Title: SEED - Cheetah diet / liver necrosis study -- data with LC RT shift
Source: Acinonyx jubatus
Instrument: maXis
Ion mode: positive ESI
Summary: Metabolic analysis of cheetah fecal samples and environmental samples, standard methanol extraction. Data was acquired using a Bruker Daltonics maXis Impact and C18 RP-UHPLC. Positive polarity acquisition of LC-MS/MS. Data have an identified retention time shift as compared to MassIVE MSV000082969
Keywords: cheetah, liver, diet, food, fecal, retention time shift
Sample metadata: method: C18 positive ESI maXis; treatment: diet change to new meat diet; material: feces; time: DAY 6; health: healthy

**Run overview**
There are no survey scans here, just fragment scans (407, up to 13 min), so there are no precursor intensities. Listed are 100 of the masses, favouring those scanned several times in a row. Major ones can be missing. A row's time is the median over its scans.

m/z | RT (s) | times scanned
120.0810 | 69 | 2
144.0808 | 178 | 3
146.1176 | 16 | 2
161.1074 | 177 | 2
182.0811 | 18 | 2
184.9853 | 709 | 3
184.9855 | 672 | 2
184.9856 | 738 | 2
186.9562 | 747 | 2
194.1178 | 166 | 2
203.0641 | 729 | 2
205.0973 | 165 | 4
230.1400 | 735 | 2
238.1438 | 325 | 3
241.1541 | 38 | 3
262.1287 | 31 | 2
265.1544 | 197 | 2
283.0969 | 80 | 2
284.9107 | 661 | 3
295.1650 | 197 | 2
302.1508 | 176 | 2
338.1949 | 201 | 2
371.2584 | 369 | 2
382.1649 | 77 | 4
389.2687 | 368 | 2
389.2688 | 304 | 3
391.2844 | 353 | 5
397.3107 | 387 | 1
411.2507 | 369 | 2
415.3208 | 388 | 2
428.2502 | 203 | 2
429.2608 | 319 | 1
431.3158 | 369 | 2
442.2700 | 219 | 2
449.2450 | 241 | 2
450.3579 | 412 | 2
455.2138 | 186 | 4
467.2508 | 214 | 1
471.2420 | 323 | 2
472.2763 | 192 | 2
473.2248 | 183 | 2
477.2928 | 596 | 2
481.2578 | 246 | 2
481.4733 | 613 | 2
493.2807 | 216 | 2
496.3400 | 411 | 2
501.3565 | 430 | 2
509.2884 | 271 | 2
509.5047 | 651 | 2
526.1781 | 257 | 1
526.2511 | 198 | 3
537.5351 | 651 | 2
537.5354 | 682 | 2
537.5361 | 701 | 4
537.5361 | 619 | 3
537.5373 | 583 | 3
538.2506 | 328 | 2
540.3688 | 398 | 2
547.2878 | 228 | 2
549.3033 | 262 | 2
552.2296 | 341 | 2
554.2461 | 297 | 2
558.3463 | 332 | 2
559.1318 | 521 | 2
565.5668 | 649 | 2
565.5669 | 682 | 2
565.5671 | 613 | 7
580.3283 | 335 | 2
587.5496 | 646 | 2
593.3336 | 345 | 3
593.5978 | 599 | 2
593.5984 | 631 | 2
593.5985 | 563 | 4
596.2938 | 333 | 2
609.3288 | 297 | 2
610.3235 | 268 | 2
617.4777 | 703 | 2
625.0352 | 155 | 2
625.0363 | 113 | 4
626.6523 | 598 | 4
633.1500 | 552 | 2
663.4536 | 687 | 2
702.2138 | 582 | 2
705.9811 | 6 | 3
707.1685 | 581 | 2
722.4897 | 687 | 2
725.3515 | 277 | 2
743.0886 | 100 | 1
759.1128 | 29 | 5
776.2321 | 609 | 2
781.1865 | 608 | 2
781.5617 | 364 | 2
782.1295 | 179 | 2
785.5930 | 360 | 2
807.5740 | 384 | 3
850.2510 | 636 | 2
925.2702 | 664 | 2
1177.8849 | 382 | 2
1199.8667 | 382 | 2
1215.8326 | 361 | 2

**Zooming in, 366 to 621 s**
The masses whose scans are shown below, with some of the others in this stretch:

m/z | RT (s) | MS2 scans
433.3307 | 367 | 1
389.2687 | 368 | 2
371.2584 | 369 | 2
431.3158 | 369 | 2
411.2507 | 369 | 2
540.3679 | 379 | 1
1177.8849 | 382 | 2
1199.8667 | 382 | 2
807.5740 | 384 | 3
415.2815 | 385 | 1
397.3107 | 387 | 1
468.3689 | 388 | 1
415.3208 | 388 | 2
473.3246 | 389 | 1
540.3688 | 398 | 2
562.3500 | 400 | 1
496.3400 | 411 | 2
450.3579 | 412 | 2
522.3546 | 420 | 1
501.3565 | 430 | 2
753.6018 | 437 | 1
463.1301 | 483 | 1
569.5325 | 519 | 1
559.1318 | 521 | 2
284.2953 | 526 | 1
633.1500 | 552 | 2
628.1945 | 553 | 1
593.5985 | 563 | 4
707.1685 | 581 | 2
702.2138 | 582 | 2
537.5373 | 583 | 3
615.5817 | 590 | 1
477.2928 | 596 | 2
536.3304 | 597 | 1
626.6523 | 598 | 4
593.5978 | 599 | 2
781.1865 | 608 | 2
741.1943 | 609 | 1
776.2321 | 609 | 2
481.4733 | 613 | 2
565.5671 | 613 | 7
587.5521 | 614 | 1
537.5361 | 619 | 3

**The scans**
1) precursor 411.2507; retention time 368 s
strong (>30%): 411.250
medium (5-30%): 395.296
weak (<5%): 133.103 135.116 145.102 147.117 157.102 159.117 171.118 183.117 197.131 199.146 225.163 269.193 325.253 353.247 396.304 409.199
Ion formula probably C24H36NaO4+.

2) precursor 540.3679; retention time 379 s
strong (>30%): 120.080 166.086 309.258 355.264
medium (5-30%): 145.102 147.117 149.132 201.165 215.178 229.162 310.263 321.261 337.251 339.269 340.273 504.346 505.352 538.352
Ion C33H50NO5+, likely [M+H]+ of C33H49NO5; structure open. Estimated probability 0.98.
Annotated peaks:
m/z 504.346 C33H46NO3+
m/z 355.264 C24H35O2+
m/z 339.269 C24H35O+
m/z 337.251 C24H33O+
m/z 309.258 C23H33+
m/z 166.086 C9H12NO2+
m/z 149.132 C11H17+
m/z 147.117 C11H15+
m/z 145.102 C11H13+
m/z 120.080 C8H10N+
Chance of each structure for C33H49NO5 [M+H]+:
Phe-DCA, CC(CCC(=O)NC(Cc1ccccc1)C(=O)O)C1CCC2C3CCC4CC(O)CCC4(C)C3CC(O)C12C: 0.27
none of these: 0.73

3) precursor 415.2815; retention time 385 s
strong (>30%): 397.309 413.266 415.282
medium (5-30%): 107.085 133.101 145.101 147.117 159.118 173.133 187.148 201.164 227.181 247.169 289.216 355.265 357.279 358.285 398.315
Composition C24H40NaO4+; not identified further. Possibly formed in the source.

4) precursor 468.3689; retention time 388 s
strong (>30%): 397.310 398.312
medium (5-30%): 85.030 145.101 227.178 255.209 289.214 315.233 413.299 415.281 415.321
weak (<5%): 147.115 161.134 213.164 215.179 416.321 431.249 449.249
[M+NH4]+ of C27H46O5; probably trihydroxycholestanoic acid, CC(CCCC(C)C1CCC2C3C(O)CC4CC(O)CCC4(C)C3CC(O)C12C)C(=O)O or a near isomer. Estimated probability 0.85. Class: Steroids and steroid derivatives.
Annotated peaks:
m/z 415.321 C27H43O3+
m/z 397.310 C27H41O2+
m/z 215.179 C16H23+
m/z 213.164 C16H21+
m/z 145.101 C11H13+
Chance of each structure for C27H46O5 [M+NH4]+:
trihydroxycholestanoic acid, CC(CCCC(C)C1CCC2C3C(O)CC4CC(O)CCC4(C)C3CC(O)C12C)C(=O)O: 0.28
CCCC1C(O)C2C(CC(O)C3(C)C(C(C)CCC(=O)O)CCC23)C2(C)CCC(O)CC12: 0.11
1beta,3alpha,7alpha-trihydroxy-5beta-cholestan-26-oic acid, CC(CCCC(C)C1CCC2C3C(O)CC4CC(O)CC(O)C4(C)C3CCC12C)C(=O)O: 0.06
CC(CCCC(C)C1CC(O)C2C3C(O)CC4CC(O)CCC4(C)C3CCC12C)C(=O)O: 0.05
3alpha,7alpha,24-trihydroxy-5beta-cholestan-26-oic acid, CC(CCC(O)C(C)C(=O)O)C1CCC2C3C(O)CC4CC(O)CCC4(C)C3CCC12C: 0.05
none of these: 0.45

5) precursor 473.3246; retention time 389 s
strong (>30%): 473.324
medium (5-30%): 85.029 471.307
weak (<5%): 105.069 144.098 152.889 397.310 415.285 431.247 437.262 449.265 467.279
Elutes with scan 4, and together they fit one molecule, C27H46O5, as [M+NH4]+ there and [M+Na]+ here. That would make the ion C27H46NaO5+.

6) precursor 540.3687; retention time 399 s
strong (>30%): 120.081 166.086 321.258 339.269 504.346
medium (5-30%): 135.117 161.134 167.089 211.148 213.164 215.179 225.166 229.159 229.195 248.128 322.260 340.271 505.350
C33H49NO5, seen as [M+H]+. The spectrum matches Phe-DCA, CC(CCC(=O)NC(Cc1ccccc1)C(=O)O)C1CCC2C3CCC4CC(O)CCC4(C)C3CC(O)C12C (MSI level 2). Alternative with the same formula: Phenylalanine conjugated chenodeoxycholic acid (CC(CCC(=O)NC(Cc1ccccc1)C(=O)O)C1CCC2C3C(O)CC4CC(O)CCC4(C)C3CCC12C).
Annotated peaks:
m/z 504.346 C33H46NO3+
m/z 339.269 C24H35O+
m/z 321.258 C24H33+
m/z 248.128 C14H18NO3+
m/z 229.195 C17H25+
m/z 229.159 C16H21O+
m/z 215.179 C16H23+
m/z 213.164 C16H21+
m/z 211.148 C16H19+
m/z 166.086 C9H12NO2+
m/z 135.117 C10H15+
m/z 120.081 C8H10N+

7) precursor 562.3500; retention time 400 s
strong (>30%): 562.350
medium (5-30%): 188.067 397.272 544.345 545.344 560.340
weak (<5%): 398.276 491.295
Appears at about the same time as scan 6, and the two masses fit one molecule, C33H49NO5, as [M+H]+ there and [M+Na]+ here. The ion is then C33H49NNaO5+.

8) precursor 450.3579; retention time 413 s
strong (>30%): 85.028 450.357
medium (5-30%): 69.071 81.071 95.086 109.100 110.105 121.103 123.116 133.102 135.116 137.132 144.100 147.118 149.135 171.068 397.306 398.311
Ion formula probably C27H48NO4+. A better scan would help confirm this. Estimated probability 0.86.
Annotated peaks:
m/z 450.357 C27H48NO4+ (precursor)
m/z 171.068 C11H9NO+•
m/z 147.118 C11H15+
m/z 137.132 C10H17+
m/z 109.100 C8H13+
m/z 95.086 C7H11+
m/z 85.028 C4H5O2+
m/z 81.071 C6H9+
m/z 69.071 C5H9+
Chance of each structure for C27H44O4 [M+NH4]+:
Calcitetrol, C=C1C(=CC=C2CCCC3(C)C2CCC3C(C)CCC(O)C(C)(C)O)CC(O)CC1O: 0.22
1alpha,23S,25-trihydroxycholecalciferol, C=C1C(=CC=C2CCCC3(C)C2CCC3C(C)CC(O)CC(C)(C)O)CC(O)CC1O: 0.06
3beta,7alpha-Dihydroxy-5-cholestenoate, CC(CCCC(C)C1CCC2C3C(O)C=C4CC(O)CCC4(C)C3CCC12C)C(=O)O: 0.04
none of these: 0.68

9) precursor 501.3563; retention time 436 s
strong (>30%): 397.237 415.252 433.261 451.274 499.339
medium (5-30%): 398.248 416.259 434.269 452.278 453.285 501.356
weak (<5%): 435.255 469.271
Composition C29H50NaO5+; not identified further. This ion alone may not settle the call. Much of the strong signal is not assigned to this ion.

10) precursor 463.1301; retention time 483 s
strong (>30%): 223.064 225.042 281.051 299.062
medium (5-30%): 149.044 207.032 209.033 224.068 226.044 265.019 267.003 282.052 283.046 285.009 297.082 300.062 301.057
Formula: undetermined. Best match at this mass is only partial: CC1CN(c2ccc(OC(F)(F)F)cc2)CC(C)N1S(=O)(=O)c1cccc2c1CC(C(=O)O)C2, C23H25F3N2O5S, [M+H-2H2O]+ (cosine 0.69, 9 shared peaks).

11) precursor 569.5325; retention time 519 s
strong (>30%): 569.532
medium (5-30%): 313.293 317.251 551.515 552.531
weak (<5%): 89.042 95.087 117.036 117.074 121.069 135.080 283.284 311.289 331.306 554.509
Reads as inorganic or metal-containing ion. A better scan would help confirm this. Estimated probability 0.78.

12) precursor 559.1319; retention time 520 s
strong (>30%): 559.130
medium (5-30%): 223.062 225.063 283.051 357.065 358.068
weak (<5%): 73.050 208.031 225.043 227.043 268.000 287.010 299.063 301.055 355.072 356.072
Reads as siloxane background ion. A better scan would help confirm this. Estimated probability 0.93.

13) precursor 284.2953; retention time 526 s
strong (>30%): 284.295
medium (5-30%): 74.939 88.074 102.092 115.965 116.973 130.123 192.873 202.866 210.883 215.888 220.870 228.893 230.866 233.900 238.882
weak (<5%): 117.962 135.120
Reads as inorganic or metal-containing ion. Estimated probability 0.80.

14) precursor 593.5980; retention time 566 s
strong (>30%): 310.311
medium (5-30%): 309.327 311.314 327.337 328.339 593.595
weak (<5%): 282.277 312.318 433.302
[M+H]+ of C38H76N2O2; probably CCCCCCCCCCCCCCCCCC(=O)NCCNC(=O)CCCCCCCCCCCCCCCCC or a near isomer. Estimated probability 0.75.
Annotated peaks:
m/z 593.595 C38H77N2O2+ (precursor)
m/z 327.337 C20H43N2O+
m/z 310.311 C20H40NO+
m/z 309.327 C20H41N2+

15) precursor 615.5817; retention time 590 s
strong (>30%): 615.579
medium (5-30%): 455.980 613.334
Ion formula probably C38H76N2NaO2+. This ion alone may not settle the call.

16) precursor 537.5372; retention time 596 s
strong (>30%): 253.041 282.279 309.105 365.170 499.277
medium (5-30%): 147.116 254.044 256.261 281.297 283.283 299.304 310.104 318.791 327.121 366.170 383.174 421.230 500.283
[M+H]+ of C34H68N2O2; probably N-[2-(hexadecanoylamino)ethyl]hexadecanamide, CCCCCCCCCCCCCCCC(=O)NCCNC(=O)CCCCCCCCCCCCCCC or a near isomer. Much of the strong signal is not assigned to this ion.

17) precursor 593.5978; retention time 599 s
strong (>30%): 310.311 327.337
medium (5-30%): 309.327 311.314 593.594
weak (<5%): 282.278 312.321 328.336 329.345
[M+H]+ of C38H76N2O2; probably CCCCCCCCCCCCCCCCCC(=O)NCCNC(=O)CCCCCCCCCCCCCCCCC or a near isomer. Estimated probability 0.75.
Annotated peaks:
m/z 593.594 C38H77N2O2+ (precursor)
m/z 327.337 C20H43N2O+
m/z 310.311 C20H40NO+
m/z 309.327 C20H41N2+

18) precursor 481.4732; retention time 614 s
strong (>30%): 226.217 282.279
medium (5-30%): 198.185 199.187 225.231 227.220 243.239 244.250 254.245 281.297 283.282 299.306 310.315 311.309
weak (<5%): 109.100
Ranked ion formulas (unconfirmed): C30H61N2O2+, score 0.35. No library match.

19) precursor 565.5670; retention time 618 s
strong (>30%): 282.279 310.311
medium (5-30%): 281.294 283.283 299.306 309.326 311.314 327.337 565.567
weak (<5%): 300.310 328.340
[M+H]+ of C36H72N2O2; probably N-[2-(hexadecanoylamino)ethyl]octadecanamide, CCCCCCCCCCCCCCCCCC(=O)NCCNC(=O)CCCCCCCCCCCCCCC or a near isomer. Estimated probability 0.73.
Annotated peaks:
m/z 565.567 C36H73N2O2+ (precursor)
m/z 327.337 C20H43N2O+
m/z 310.311 C20H40NO+
m/z 309.326 C20H41N2+
m/z 299.306 C18H39N2O+
m/z 282.279 C18H36NO+
m/z 281.294 C18H37N2+

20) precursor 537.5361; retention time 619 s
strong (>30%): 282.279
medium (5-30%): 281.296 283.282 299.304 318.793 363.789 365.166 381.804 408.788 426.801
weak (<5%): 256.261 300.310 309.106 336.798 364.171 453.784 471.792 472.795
Tentatively N-[2-(hexadecanoylamino)ethyl]hexadecanamide, CCCCCCCCCCCCCCCC(=O)NCCNC(=O)CCCCCCCCCCCCCCC or a related isomer (C34H68N2O2, [M+H]+). Estimated probability 0.65.
Annotated peaks:
m/z 282.279 C18H36NO+
m/z 281.296 C18H37N2+

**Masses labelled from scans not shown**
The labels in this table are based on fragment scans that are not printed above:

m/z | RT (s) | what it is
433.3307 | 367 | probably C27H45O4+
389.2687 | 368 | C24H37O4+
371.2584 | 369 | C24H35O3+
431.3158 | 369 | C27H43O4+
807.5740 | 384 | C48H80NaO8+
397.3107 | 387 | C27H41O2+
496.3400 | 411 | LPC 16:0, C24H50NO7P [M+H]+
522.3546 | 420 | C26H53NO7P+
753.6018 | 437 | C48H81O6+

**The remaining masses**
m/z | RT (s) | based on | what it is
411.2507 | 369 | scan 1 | tentatively C24H36NaO4+
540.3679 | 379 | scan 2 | probably C33H49NO5 [M+H]+
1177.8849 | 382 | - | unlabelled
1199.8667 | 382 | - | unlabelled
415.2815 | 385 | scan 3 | probably C24H40NaO4+
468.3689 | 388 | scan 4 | likely trihydroxycholestanoic acid or an isomer, C27H46O5 [M+NH4]+
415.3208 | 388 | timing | probably [M+H-2H2O]+ of the molecule that gives 468.3689 (likely trihydroxycholestanoic acid or an isomer)
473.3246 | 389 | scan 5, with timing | probably [M+Na]+ of the molecule that gives 468.3689 (likely trihydroxycholestanoic acid or an isomer)
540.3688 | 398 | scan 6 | putatively Phe-DCA or an isomer, C33H49NO5 [M+H]+
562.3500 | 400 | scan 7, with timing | probably [M+Na]+ of the molecule that gives 540.3688 (putatively Phe-DCA or an isomer)
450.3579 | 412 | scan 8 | tentatively C27H48NO4+
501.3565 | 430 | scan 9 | probably C29H50NaO5+ (the spectrum may be mixed)
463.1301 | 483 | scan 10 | unlabelled
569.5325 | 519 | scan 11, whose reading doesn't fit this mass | unlabelled
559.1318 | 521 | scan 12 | probably a siloxane background ion
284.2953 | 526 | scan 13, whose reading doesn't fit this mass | unlabelled
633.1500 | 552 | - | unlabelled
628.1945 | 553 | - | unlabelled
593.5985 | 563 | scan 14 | likely CCCCCCCCCCCCCCCCCC(=O)NCCNC(=O)CCCCCCCCCCCCCCCCC or an isomer, C38H76N2O2 [M+H]+, usually a lab contaminant
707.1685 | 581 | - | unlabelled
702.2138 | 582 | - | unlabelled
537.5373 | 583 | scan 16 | likely N-[2-(hexadecanoylamino)ethyl]hexadecanamide or an isomer, C34H68N2O2 [M+H]+ (the spectrum may be mixed), usually a lab contaminant
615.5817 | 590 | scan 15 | tentatively C38H76N2NaO2+
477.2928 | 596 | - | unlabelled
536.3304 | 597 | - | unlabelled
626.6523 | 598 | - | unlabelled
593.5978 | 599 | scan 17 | likely CCCCCCCCCCCCCCCCCC(=O)NCCNC(=O)CCCCCCCCCCCCCCCCC or an isomer, C38H76N2O2 [M+H]+, usually a lab contaminant
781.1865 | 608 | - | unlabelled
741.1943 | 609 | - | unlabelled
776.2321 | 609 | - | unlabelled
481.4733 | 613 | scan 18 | unlabelled
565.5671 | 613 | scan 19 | likely N-[2-(hexadecanoylamino)ethyl]octadecanamide or an isomer, C36H72N2O2 [M+H]+, usually a lab contaminant
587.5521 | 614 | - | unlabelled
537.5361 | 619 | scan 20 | tentatively N-[2-(hexadecanoylamino)ethyl]hexadecanamide or an isomer, C34H68N2O2 [M+H]+, usually a lab contaminant

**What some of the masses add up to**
- At 388 s, 3 masses probably come from one molecule, likely trihydroxycholestanoic acid or an isomer (C27H46O5): 468.3689 [M+NH4]+, 473.3246 [M+Na]+ and 415.3208 [M+H-2H2O]+.
- At 398 s, 2 masses probably come from one molecule, putatively Phe-DCA or an isomer (C33H49NO5): 540.3688 [M+H]+ and 562.3500 [M+Na]+.